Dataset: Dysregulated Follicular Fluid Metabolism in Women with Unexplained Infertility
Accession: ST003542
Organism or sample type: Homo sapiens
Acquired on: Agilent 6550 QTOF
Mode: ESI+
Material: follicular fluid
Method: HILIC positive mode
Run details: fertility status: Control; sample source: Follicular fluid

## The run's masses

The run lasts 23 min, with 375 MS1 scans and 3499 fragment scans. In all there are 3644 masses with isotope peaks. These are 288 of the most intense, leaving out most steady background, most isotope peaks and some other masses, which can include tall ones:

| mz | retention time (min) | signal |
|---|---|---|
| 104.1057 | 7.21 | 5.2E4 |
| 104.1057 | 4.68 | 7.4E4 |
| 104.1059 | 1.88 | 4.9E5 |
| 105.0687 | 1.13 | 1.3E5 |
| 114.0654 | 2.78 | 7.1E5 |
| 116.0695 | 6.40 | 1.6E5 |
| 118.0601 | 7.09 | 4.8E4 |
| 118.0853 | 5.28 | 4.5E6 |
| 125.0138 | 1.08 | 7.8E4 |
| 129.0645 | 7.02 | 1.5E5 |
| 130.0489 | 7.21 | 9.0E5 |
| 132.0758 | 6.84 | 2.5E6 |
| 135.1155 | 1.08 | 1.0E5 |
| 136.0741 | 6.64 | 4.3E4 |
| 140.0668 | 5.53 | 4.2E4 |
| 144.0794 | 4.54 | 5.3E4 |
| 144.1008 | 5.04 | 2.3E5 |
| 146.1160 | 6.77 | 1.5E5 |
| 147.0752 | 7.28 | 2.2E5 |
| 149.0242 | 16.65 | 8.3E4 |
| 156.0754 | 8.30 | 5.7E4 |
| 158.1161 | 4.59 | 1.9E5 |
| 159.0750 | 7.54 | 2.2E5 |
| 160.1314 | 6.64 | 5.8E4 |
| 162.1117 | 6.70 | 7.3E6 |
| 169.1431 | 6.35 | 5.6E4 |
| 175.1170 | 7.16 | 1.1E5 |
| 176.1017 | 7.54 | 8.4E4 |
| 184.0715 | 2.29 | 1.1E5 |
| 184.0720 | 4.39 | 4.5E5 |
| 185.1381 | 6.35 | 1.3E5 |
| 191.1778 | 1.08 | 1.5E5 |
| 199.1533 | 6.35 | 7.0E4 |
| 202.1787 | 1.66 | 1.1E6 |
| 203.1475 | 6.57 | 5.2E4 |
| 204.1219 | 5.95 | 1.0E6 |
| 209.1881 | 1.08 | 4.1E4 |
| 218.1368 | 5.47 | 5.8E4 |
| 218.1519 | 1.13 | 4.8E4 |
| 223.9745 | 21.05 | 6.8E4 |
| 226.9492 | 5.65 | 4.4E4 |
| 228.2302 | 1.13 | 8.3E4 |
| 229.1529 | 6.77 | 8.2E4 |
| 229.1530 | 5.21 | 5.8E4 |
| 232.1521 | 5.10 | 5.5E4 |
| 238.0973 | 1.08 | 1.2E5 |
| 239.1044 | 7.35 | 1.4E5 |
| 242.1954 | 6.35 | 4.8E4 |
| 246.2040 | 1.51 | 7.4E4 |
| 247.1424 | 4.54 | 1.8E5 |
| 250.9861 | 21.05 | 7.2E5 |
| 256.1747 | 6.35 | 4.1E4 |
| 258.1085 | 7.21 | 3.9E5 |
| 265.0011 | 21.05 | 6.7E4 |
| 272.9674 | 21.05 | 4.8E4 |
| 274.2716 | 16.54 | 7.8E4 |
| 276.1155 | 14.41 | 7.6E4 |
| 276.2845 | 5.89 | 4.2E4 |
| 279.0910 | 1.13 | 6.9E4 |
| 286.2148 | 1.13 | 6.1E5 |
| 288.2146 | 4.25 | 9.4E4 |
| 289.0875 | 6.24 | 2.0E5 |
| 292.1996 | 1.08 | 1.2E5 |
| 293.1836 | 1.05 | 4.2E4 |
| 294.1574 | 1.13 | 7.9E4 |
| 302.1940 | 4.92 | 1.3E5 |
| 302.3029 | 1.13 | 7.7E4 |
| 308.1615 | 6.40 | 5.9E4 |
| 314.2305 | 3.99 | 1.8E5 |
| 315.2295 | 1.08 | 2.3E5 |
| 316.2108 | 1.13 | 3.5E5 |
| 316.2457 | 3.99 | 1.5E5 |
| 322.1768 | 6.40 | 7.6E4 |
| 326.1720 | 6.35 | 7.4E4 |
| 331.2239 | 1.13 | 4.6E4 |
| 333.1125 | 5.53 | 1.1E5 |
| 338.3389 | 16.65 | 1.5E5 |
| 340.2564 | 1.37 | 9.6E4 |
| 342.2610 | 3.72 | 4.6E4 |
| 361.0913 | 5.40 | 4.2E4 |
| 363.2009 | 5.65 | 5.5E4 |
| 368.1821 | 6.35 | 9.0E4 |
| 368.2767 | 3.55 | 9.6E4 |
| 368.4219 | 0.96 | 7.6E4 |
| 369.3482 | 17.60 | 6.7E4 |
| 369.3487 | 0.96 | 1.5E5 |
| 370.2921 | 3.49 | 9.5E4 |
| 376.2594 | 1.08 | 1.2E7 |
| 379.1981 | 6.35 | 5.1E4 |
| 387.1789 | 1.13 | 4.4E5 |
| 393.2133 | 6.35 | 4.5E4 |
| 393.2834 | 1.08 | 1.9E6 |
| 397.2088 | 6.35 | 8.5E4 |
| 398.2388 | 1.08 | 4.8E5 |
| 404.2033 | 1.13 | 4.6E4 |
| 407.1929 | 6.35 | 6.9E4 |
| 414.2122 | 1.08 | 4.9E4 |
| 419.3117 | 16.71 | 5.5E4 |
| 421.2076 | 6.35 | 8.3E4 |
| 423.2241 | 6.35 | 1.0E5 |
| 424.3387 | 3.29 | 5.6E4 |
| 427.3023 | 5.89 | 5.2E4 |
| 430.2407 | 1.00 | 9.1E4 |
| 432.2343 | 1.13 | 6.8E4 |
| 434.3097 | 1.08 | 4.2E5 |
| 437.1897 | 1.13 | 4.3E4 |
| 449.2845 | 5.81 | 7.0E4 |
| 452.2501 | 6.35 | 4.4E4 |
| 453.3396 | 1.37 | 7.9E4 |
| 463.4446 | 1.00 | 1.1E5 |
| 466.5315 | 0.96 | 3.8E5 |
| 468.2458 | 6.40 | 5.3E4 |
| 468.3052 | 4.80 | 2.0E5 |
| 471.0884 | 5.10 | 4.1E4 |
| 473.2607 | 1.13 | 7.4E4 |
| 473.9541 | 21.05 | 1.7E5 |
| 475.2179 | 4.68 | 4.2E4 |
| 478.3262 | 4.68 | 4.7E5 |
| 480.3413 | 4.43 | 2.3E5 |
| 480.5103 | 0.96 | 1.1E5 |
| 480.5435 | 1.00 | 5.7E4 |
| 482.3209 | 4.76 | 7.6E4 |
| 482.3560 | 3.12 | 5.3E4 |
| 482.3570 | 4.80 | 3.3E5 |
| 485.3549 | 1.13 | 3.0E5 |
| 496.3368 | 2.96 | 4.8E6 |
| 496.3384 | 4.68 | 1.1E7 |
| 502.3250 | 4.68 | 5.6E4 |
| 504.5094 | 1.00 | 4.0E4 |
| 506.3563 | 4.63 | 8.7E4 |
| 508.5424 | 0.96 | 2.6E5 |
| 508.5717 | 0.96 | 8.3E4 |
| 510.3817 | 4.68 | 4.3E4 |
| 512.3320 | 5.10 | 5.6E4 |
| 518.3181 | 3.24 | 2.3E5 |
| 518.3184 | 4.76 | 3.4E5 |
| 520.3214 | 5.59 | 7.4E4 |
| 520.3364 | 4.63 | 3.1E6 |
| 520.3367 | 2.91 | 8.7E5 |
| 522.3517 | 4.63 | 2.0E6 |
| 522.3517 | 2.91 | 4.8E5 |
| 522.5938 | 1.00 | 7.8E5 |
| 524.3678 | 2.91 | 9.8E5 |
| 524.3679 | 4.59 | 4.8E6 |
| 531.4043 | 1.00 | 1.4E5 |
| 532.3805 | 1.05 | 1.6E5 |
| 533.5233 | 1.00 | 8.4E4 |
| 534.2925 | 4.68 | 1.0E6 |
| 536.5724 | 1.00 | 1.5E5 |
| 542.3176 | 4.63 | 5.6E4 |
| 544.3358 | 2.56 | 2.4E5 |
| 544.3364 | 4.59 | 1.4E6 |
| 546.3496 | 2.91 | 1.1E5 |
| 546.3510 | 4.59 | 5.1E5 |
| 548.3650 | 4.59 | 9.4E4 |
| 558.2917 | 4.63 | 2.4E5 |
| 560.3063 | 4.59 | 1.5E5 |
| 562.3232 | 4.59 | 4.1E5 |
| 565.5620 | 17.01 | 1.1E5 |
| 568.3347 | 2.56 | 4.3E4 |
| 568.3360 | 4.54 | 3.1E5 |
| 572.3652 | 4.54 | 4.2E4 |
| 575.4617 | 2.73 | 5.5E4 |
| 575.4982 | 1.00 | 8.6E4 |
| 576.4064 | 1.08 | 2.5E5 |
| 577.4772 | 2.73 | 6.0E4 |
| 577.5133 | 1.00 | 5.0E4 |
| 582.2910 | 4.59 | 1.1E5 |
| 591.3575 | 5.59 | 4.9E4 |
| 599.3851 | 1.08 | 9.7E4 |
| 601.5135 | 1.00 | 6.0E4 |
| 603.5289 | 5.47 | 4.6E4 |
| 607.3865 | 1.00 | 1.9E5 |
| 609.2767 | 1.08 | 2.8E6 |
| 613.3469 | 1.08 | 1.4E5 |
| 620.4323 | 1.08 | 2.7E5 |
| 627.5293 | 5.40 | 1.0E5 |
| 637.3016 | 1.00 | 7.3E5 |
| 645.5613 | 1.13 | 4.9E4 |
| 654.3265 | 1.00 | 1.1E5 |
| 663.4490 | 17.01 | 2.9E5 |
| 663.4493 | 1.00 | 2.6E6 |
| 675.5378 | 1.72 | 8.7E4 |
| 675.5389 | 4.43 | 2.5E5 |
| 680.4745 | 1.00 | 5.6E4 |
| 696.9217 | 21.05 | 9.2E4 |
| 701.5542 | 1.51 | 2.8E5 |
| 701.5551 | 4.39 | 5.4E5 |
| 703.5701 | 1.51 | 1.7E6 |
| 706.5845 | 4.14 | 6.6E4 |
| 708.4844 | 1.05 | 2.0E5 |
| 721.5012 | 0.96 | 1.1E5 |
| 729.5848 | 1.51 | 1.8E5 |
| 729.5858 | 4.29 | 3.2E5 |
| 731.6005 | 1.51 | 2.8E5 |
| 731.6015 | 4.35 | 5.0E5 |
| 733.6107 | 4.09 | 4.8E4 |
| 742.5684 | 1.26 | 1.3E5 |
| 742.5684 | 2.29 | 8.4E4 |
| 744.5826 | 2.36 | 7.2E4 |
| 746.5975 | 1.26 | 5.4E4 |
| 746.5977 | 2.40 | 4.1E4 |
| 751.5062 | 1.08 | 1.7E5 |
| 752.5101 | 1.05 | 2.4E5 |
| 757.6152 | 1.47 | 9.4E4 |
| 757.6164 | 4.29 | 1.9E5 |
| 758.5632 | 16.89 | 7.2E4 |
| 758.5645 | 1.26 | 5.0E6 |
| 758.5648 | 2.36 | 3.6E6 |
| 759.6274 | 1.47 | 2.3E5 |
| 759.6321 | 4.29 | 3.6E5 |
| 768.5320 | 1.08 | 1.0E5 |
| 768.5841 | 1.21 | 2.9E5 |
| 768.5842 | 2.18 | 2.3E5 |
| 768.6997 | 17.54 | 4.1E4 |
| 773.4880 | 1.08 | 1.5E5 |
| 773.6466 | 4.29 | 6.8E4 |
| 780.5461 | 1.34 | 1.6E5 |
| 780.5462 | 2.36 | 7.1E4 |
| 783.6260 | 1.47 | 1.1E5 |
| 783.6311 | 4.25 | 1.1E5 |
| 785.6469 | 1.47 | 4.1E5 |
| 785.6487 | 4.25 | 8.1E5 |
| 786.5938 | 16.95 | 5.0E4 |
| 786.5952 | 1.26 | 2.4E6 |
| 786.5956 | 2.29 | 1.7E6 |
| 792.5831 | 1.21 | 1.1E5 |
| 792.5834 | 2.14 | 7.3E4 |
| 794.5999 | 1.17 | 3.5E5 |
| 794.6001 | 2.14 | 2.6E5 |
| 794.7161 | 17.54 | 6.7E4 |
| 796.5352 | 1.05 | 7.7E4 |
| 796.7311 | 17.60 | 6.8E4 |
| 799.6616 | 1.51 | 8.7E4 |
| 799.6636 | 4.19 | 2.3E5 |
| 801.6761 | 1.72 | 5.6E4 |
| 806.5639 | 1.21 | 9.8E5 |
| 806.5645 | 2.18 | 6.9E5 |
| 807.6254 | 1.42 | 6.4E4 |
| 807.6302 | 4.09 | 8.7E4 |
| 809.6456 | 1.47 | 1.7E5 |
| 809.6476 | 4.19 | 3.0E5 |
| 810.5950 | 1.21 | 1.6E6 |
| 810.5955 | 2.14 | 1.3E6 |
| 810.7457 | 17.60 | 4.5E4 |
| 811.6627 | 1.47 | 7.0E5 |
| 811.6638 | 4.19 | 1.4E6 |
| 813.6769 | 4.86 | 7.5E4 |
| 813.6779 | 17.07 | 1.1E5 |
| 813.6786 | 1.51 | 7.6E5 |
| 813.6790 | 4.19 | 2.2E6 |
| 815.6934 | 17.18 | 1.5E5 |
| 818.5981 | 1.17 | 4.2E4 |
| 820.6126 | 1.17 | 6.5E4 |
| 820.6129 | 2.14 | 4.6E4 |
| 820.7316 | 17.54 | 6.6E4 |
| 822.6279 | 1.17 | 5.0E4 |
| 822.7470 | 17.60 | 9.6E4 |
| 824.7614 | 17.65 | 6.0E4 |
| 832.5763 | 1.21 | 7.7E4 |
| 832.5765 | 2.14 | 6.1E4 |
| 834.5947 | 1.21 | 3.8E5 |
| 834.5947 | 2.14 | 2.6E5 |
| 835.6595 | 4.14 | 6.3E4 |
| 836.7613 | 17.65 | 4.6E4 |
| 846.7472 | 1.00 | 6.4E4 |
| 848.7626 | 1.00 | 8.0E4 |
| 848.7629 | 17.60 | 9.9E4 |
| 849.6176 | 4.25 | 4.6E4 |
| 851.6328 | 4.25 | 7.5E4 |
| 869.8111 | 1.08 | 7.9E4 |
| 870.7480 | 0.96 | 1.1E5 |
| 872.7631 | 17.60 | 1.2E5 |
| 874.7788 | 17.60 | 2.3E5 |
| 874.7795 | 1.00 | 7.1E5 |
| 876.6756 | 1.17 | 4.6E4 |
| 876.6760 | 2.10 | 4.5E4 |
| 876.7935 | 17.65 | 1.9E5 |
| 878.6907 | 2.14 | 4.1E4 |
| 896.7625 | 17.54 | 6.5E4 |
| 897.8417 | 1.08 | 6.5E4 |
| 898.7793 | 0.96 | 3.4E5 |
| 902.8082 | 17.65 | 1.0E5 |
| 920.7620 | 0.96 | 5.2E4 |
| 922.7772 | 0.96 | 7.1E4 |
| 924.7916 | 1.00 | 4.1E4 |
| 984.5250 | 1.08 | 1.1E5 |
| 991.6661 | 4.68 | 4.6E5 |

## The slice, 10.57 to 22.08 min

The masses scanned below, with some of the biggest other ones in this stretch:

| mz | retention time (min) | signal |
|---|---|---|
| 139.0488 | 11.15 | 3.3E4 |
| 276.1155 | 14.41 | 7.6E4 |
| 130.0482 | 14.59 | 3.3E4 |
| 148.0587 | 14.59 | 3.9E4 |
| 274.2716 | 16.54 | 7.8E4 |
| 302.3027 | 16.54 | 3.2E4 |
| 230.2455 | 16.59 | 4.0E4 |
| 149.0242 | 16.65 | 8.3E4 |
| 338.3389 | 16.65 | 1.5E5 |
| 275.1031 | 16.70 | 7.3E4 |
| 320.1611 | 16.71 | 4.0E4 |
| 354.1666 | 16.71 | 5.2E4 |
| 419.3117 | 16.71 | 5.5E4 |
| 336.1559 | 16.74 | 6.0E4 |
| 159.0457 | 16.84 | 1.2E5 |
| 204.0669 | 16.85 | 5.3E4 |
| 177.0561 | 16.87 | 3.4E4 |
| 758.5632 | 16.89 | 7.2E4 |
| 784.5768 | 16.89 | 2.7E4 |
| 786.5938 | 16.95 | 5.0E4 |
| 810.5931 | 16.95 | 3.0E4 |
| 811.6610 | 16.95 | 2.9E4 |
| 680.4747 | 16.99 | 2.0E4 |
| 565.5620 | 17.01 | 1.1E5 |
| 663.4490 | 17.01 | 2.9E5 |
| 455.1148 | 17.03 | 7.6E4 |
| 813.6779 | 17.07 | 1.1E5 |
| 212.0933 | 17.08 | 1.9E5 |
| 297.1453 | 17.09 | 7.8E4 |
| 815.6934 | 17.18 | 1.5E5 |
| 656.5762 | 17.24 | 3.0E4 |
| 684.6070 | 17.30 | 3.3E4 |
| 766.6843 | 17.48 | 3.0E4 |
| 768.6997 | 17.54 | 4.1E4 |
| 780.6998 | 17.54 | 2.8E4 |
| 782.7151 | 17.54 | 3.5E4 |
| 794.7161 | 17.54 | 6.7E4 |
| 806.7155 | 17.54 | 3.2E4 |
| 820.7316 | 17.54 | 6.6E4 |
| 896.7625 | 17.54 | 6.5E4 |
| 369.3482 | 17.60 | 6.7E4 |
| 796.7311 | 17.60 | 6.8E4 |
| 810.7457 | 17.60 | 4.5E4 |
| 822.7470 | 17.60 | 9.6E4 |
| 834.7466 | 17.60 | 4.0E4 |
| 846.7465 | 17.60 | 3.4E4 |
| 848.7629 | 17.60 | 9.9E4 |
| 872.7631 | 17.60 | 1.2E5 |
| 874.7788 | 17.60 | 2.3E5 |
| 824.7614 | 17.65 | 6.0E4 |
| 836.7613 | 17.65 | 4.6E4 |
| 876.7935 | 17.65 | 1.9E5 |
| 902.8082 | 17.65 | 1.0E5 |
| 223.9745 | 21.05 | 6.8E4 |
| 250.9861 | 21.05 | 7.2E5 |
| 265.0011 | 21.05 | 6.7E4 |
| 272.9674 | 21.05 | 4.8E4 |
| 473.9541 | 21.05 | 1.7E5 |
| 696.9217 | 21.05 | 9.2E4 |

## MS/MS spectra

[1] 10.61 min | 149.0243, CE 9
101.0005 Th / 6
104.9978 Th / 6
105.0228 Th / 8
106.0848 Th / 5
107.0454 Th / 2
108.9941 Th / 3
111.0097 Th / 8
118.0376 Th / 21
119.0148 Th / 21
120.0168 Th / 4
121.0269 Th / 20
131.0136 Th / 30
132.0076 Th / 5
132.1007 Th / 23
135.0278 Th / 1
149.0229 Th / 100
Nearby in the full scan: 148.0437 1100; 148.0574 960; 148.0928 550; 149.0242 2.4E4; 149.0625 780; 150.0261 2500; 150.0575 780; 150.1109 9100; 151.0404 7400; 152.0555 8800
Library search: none. No confident formula. Neutral losses: H2O to 131.0136, CH2O to 119.0148.

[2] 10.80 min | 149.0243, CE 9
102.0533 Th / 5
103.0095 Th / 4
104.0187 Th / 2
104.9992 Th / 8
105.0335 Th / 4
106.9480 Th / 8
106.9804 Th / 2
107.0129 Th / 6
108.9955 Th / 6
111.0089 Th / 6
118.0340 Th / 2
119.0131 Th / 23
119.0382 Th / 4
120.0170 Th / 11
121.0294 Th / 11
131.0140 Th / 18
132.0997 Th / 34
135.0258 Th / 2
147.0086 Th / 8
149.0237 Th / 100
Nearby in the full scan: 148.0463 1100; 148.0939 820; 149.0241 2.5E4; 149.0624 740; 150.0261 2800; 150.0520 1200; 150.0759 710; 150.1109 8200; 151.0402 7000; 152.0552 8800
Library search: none. No confident formula. Neutral losses: H2O to 131.0140, CO to 121.0294, CH2O to 119.0131, C2H2O to 107.0129.

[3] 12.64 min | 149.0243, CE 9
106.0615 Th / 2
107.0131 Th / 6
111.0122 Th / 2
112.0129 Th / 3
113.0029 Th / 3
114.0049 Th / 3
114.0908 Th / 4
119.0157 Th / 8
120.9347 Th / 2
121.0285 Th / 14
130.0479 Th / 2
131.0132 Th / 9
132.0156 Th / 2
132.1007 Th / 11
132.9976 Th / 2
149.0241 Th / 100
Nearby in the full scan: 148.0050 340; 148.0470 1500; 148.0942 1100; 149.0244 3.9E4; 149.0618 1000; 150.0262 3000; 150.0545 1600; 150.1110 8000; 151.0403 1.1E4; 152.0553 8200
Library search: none. No confident formula. Neutral losses: H2O to 131.0132, CO to 121.0285, 2 H2O to 113.0029, C2H2O to 107.0131.

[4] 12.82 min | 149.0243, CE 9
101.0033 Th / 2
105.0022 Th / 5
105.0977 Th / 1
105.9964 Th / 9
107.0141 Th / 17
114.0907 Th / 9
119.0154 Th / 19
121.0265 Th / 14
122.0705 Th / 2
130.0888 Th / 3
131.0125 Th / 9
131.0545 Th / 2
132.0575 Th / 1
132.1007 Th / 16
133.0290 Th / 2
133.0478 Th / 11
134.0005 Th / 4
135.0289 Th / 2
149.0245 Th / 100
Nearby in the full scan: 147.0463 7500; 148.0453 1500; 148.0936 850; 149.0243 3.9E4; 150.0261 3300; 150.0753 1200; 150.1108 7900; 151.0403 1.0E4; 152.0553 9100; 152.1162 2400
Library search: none. No confident formula. Neutral losses: H2O to 131.0125, C2H2O to 107.0141.

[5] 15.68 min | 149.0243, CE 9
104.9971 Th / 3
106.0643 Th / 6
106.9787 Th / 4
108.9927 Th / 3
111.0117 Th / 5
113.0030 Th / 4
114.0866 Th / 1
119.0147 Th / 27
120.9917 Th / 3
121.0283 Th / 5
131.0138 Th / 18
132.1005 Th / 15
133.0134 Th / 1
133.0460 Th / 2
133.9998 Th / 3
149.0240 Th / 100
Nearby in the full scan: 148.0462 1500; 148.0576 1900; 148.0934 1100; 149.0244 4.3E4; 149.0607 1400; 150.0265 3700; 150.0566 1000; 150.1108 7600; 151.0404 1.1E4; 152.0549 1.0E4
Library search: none. No confident formula. Neutral losses: H2O to 131.0138, CO to 121.0283, CH2O to 119.0147, 2 H2O to 113.0030.

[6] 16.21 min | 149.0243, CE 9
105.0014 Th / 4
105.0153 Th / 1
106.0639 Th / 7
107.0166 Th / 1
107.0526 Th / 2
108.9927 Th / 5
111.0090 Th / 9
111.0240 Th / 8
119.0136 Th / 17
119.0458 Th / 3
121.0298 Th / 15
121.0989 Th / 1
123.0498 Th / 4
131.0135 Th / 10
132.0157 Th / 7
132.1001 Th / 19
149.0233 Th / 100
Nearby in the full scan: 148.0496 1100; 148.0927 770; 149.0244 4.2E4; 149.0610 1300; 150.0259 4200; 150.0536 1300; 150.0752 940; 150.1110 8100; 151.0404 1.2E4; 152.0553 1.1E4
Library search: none. No confident formula. Neutral losses: H2O to 131.0135, CO to 121.0298, CH2O to 119.0136.

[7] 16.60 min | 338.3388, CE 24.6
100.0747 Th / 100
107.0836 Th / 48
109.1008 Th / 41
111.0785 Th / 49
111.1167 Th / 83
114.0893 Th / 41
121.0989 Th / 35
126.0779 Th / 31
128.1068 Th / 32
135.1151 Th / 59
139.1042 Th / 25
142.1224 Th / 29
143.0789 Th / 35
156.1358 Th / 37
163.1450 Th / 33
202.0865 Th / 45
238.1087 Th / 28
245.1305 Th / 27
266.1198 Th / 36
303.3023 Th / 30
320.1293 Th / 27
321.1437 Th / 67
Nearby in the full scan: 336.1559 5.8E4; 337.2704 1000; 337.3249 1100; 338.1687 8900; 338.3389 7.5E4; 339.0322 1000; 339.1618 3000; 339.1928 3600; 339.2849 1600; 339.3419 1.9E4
Ion formula C22H44NO+; adduct and structure open. This scan alone may not settle the call. Much of the strong signal is not assigned to this ion.

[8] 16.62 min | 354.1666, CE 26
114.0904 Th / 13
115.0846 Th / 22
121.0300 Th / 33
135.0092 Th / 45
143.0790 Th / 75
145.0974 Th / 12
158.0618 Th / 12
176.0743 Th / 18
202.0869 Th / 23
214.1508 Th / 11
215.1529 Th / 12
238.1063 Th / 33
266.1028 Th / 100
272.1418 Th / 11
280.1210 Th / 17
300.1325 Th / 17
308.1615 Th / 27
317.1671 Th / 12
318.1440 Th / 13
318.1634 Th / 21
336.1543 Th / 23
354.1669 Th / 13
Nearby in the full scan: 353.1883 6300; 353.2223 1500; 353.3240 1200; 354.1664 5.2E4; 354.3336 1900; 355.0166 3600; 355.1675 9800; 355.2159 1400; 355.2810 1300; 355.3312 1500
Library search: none. No confident formula. Neutral losses: H2O to 336.1543, 2 H2O to 318.1440, CH2O2 to 308.1615. Low-mass fragments fit 114.0904 C6H12NO+.

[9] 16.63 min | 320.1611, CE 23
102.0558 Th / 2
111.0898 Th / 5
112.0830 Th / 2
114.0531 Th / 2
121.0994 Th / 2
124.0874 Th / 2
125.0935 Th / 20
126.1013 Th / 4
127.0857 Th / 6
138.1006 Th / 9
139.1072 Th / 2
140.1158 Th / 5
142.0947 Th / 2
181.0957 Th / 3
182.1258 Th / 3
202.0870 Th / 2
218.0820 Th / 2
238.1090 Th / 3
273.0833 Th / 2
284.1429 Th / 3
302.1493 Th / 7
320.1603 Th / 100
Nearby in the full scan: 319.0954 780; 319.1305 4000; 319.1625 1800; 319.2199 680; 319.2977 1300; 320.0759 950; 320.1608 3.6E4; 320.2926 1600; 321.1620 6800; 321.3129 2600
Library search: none. No confident formula. Neutral losses: H2O to 302.1493. Low-mass fragments fit 127.0857 C6H11N2O+, 126.1013 C6H12N3+.

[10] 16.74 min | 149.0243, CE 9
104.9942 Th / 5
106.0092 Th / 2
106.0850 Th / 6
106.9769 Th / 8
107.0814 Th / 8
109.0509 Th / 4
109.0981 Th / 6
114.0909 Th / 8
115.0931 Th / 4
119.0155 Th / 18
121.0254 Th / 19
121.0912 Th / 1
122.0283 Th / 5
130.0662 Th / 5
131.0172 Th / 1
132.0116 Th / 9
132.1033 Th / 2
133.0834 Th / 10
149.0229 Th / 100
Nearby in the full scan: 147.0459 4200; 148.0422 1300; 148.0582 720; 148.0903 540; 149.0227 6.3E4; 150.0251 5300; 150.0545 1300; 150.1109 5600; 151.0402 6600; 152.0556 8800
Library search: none. No confident formula. Neutral losses: C3H6 to 106.9769.

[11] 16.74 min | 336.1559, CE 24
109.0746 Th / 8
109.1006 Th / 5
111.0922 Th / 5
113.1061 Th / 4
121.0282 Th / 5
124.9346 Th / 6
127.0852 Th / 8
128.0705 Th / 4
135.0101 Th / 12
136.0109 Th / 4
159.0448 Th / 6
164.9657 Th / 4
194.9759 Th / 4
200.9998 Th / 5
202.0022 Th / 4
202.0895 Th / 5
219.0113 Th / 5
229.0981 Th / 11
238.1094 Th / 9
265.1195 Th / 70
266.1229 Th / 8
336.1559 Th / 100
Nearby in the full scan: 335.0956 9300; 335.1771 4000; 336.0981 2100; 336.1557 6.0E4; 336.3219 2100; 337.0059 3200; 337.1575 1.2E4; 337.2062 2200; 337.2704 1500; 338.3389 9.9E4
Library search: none. Ranked ion formulas (unconfirmed): C13H26N3O5S+ 0.22. Low-mass fragments fit 127.0852 C6H11N2O+, 113.1061 C6H13N2+, 109.0746 C6H9N2+.

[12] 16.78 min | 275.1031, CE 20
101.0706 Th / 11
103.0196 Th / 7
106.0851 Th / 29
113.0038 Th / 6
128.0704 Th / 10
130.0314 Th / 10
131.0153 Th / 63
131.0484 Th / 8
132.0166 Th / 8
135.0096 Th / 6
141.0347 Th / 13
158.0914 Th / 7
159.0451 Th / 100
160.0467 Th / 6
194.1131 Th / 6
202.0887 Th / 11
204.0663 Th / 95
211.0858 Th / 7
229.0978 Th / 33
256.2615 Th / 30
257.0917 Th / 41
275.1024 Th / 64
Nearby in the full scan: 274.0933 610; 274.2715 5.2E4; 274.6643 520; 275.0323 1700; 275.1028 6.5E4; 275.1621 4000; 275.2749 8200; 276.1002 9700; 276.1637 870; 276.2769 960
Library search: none. No confident formula. Neutral losses: H2O to 257.0917, CH2O2 to 229.0978. Low-mass fragments fit 106.0851 C4H12NO2+.

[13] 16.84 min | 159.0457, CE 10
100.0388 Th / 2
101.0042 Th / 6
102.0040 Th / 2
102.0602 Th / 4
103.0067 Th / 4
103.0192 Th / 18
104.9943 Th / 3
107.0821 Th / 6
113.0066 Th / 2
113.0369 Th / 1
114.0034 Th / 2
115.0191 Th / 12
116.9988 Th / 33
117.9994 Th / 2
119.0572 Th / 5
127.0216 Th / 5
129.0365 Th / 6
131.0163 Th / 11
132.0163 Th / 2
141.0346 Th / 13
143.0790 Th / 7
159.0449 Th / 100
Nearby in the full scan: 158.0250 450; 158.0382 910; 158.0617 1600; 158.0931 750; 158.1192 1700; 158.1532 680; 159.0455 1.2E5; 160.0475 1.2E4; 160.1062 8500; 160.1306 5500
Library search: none. No confident formula. Neutral losses: H2O to 141.0346, C3H6 to 116.9988.

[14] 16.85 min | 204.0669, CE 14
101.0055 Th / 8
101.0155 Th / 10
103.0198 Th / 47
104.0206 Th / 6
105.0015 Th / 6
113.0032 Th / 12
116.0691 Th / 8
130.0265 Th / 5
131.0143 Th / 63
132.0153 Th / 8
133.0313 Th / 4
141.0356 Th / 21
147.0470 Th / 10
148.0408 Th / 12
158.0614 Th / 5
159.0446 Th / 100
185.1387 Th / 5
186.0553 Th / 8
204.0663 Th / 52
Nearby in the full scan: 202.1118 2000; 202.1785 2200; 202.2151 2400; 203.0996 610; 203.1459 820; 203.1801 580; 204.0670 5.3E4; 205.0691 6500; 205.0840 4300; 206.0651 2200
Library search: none. No confident formula. Neutral losses: CH3NO to 159.0446, C3H9NO2 to 113.0032. Low-mass fragments fit 116.0691 C5H10NO2+.

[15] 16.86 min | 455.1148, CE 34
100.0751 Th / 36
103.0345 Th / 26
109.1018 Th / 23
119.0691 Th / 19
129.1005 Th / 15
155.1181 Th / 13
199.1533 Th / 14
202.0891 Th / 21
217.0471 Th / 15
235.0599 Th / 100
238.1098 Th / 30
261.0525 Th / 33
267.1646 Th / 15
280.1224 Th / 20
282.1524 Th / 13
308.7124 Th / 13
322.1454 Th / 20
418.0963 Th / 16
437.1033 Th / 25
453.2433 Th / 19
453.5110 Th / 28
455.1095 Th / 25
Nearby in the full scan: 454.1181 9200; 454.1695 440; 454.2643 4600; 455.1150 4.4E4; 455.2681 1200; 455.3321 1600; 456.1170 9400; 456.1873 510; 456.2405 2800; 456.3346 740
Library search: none. No confident formula. Neutral losses: H2O to 437.1033. Low-mass fragments fit 129.1005 C6H13N2O+, 119.0691 C5H11O3+, 100.0751 C5H10NO+.

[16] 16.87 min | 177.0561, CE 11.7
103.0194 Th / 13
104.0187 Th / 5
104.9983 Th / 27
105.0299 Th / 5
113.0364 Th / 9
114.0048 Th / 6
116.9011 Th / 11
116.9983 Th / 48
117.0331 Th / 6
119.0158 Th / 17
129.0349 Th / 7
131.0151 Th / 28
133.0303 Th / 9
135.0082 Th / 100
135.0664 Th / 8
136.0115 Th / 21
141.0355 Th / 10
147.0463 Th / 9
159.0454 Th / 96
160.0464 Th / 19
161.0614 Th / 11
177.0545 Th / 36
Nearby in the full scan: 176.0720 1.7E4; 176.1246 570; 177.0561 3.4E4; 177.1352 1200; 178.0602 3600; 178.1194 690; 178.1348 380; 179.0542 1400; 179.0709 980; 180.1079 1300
Likely aluminium adduct ion: AlC5H12NO4+.

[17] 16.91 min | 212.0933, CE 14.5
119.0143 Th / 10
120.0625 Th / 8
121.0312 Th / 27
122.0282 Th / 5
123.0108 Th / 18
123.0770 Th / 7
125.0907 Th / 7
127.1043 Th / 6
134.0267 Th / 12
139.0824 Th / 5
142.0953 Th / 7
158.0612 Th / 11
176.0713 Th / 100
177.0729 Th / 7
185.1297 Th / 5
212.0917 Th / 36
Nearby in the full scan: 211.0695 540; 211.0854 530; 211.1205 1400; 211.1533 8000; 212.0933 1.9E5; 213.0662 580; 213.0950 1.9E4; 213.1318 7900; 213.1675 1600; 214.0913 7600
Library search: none. No confident formula. Neutral losses: 2 H2O to 176.0713, 3 H2O to 158.0612, C3H9NO2 to 121.0312.

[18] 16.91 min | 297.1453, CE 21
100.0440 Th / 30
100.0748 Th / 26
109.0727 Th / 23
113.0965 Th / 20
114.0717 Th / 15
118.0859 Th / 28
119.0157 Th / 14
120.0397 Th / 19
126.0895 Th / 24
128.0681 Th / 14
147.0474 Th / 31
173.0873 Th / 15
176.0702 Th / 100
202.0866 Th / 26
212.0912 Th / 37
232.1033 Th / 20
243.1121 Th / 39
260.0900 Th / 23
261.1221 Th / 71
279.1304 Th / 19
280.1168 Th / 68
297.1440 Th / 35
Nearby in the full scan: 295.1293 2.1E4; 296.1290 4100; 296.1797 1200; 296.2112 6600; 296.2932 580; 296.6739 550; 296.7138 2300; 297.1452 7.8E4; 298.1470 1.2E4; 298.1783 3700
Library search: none. No confident formula. Low-mass fragments fit 100.0748 C5H10NO+.

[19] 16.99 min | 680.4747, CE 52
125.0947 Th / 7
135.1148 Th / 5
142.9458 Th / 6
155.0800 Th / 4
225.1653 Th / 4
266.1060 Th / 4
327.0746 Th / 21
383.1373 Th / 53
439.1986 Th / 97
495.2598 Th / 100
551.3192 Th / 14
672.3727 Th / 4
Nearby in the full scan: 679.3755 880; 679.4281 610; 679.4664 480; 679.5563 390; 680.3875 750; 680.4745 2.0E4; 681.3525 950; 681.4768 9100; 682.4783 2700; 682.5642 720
Ion formula C42H67NO4P+; adduct and structure open. This ion alone may not settle the call.
Peaks:
  495.2598 C30H40O4P+
  439.1986 C26H32O4P+
  383.1373 C22H24O4P+
  327.0746 C18H16O4P+
  135.1148 C10H15+
  125.0947 C8H13O+

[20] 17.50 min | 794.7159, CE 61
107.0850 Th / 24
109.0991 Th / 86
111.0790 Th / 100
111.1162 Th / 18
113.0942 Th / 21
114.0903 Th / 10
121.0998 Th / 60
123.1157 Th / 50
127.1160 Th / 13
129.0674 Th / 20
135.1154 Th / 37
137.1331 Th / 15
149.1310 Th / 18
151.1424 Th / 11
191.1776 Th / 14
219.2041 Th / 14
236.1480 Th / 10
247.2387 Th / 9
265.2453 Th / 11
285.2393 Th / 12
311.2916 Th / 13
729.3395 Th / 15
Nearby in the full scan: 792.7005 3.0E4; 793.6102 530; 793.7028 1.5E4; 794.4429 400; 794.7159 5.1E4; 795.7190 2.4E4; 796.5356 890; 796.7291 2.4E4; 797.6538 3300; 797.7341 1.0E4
Ion formula probably C49H96NO6+.
Peaks:
  311.2916 C20H39O2+
  285.2393 C17H33O3+
  247.2387 C18H31+
  191.1776 C14H23+
  149.1310 C11H17+
  135.1154 C10H15+
  123.1157 C9H15+
  121.0998 C9H13+
  113.0942 C7H13O+
  111.1162 C8H15+
  111.0790 C7H11O+
  109.0991 C8H13+
  107.0850 C8H11+

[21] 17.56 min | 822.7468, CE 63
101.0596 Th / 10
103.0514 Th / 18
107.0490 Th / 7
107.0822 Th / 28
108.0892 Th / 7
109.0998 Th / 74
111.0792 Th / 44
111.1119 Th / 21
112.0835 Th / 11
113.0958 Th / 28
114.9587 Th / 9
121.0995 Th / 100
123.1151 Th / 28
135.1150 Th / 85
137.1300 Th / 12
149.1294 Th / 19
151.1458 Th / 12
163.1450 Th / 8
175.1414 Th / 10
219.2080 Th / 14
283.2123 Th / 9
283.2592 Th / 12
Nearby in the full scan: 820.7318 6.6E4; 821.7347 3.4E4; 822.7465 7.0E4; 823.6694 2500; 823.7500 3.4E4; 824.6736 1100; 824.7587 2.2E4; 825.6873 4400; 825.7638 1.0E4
Ion formula probably C51H100NO6+.
Peaks:
  219.2080 C16H27+
  151.1458 C11H19+
  135.1150 C10H15+
  123.1151 C9H15+
  121.0995 C9H13+
  113.0958 C7H13O+
  111.0792 C7H11O+
  109.0998 C8H13+
  107.0490 C7H7O+
  101.0596 C5H9O2+

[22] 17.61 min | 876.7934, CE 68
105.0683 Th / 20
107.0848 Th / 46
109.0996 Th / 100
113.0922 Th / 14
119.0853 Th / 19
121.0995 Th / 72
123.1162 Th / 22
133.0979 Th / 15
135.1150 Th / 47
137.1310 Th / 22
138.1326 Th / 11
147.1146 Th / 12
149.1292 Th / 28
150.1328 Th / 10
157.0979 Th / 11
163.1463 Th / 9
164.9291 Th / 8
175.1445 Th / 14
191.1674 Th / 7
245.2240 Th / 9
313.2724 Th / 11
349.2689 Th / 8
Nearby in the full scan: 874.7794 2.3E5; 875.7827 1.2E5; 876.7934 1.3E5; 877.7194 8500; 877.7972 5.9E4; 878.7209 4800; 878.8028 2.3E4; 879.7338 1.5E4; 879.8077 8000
Ion formula probably C55H106NO6+.
Peaks:
  313.2724 C22H35N+•
  245.2240 C18H29+
  163.1463 C12H19+
  147.1146 C11H15+
  137.1310 C10H17+
  135.1150 C10H15+
  123.1162 C9H15+
  121.0995 C9H13+
  119.0853 C9H11+
  109.0996 C8H13+
  107.0848 C8H11+
  105.0683 C8H9+

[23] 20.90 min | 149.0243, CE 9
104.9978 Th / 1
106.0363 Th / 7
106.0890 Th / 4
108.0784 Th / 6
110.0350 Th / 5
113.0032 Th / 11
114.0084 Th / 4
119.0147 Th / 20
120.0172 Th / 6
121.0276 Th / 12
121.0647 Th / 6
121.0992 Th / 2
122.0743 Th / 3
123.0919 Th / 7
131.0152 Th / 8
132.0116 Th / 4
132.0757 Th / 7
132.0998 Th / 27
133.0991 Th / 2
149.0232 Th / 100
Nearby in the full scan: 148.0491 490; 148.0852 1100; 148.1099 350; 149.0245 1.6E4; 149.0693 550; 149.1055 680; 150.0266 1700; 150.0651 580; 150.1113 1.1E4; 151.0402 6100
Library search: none. No confident formula. Neutral losses: CH2O to 119.0147, 2 H2O to 113.0032.

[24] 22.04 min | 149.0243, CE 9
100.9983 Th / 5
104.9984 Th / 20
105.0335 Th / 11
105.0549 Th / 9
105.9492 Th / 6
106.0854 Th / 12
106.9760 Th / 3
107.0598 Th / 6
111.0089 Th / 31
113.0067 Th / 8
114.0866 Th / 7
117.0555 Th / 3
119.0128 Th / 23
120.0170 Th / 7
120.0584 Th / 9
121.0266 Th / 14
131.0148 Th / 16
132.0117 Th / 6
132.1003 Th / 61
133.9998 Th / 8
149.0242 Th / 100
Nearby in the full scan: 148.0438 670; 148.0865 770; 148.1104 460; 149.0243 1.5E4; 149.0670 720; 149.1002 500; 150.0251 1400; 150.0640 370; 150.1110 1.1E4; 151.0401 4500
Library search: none. No confident formula. Neutral losses: H2O to 131.0148, CH2O to 119.0128, CO2 to 105.0335.

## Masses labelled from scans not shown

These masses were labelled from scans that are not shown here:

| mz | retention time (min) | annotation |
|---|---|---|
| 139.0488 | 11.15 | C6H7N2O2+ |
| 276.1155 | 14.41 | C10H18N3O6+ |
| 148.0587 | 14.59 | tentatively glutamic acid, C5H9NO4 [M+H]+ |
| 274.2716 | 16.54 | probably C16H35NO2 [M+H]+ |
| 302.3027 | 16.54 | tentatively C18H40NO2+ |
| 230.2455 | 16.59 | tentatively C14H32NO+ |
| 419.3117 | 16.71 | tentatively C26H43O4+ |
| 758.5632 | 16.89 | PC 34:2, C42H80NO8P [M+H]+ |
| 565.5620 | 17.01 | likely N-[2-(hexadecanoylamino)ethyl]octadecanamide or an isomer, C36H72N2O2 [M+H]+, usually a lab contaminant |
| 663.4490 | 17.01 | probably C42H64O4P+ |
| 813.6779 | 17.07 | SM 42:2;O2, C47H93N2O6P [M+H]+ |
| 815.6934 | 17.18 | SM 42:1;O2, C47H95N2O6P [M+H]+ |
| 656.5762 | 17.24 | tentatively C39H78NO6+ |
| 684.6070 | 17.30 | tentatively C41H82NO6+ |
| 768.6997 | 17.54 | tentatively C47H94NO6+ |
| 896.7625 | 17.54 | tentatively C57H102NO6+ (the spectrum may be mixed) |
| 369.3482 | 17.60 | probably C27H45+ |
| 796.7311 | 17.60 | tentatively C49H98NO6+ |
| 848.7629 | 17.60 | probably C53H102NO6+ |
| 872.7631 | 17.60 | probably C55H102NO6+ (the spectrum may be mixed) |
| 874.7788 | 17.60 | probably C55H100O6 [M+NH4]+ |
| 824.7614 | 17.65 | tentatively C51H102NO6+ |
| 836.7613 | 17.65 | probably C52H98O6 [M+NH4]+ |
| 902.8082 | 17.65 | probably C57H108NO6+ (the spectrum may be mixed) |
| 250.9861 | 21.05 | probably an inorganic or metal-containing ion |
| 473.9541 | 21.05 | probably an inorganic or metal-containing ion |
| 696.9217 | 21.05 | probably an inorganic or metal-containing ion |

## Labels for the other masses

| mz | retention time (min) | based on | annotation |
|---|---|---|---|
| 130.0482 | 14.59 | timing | probably [M+H-H2O]+ of the molecule that gives 148.0587 (tentatively glutamic acid) |
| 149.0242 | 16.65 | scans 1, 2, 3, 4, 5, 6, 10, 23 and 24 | unassigned |
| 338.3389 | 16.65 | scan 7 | probably C22H44NO+ (the spectrum may be mixed) |
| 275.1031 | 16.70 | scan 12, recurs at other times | unassigned (perhaps background, or a peak's tail) |
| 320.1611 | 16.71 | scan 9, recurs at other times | unassigned (perhaps background, or a peak's tail) |
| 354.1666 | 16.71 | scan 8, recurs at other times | unassigned (perhaps background, or a peak's tail) |
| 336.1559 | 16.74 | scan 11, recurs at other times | unassigned (perhaps background, or a peak's tail) |
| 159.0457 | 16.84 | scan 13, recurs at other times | unassigned (perhaps background, or a peak's tail) |
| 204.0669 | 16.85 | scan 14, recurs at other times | unassigned (perhaps background, or a peak's tail) |
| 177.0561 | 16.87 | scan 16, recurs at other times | probably an aluminium adduct ion (perhaps background, or a peak's tail) |
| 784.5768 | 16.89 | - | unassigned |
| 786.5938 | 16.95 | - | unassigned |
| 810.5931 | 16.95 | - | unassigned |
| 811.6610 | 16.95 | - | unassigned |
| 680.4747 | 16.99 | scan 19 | probably C42H67NO4P+ |
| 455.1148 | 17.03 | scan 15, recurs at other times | unassigned (perhaps background, or a peak's tail) |
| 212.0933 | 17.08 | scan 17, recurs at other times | unassigned (perhaps background, or a peak's tail) |
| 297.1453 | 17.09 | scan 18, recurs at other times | unassigned (perhaps background, or a peak's tail) |
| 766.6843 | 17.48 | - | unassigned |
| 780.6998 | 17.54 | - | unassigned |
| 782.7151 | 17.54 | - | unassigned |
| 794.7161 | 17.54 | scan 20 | tentatively C49H96NO6+ |
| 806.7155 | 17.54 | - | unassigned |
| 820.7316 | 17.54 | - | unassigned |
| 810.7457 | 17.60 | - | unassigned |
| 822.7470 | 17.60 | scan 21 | tentatively C51H100NO6+ |
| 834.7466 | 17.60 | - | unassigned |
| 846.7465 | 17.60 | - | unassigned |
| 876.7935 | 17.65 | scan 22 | tentatively C55H106NO6+ |
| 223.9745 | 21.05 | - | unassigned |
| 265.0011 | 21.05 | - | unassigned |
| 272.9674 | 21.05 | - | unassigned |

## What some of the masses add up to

- At 14.59 min, 2 masses probably come from one molecule, tentatively glutamic acid (C5H9NO4): 148.0587 [M+H]+ and 130.0482 [M+H-H2O]+.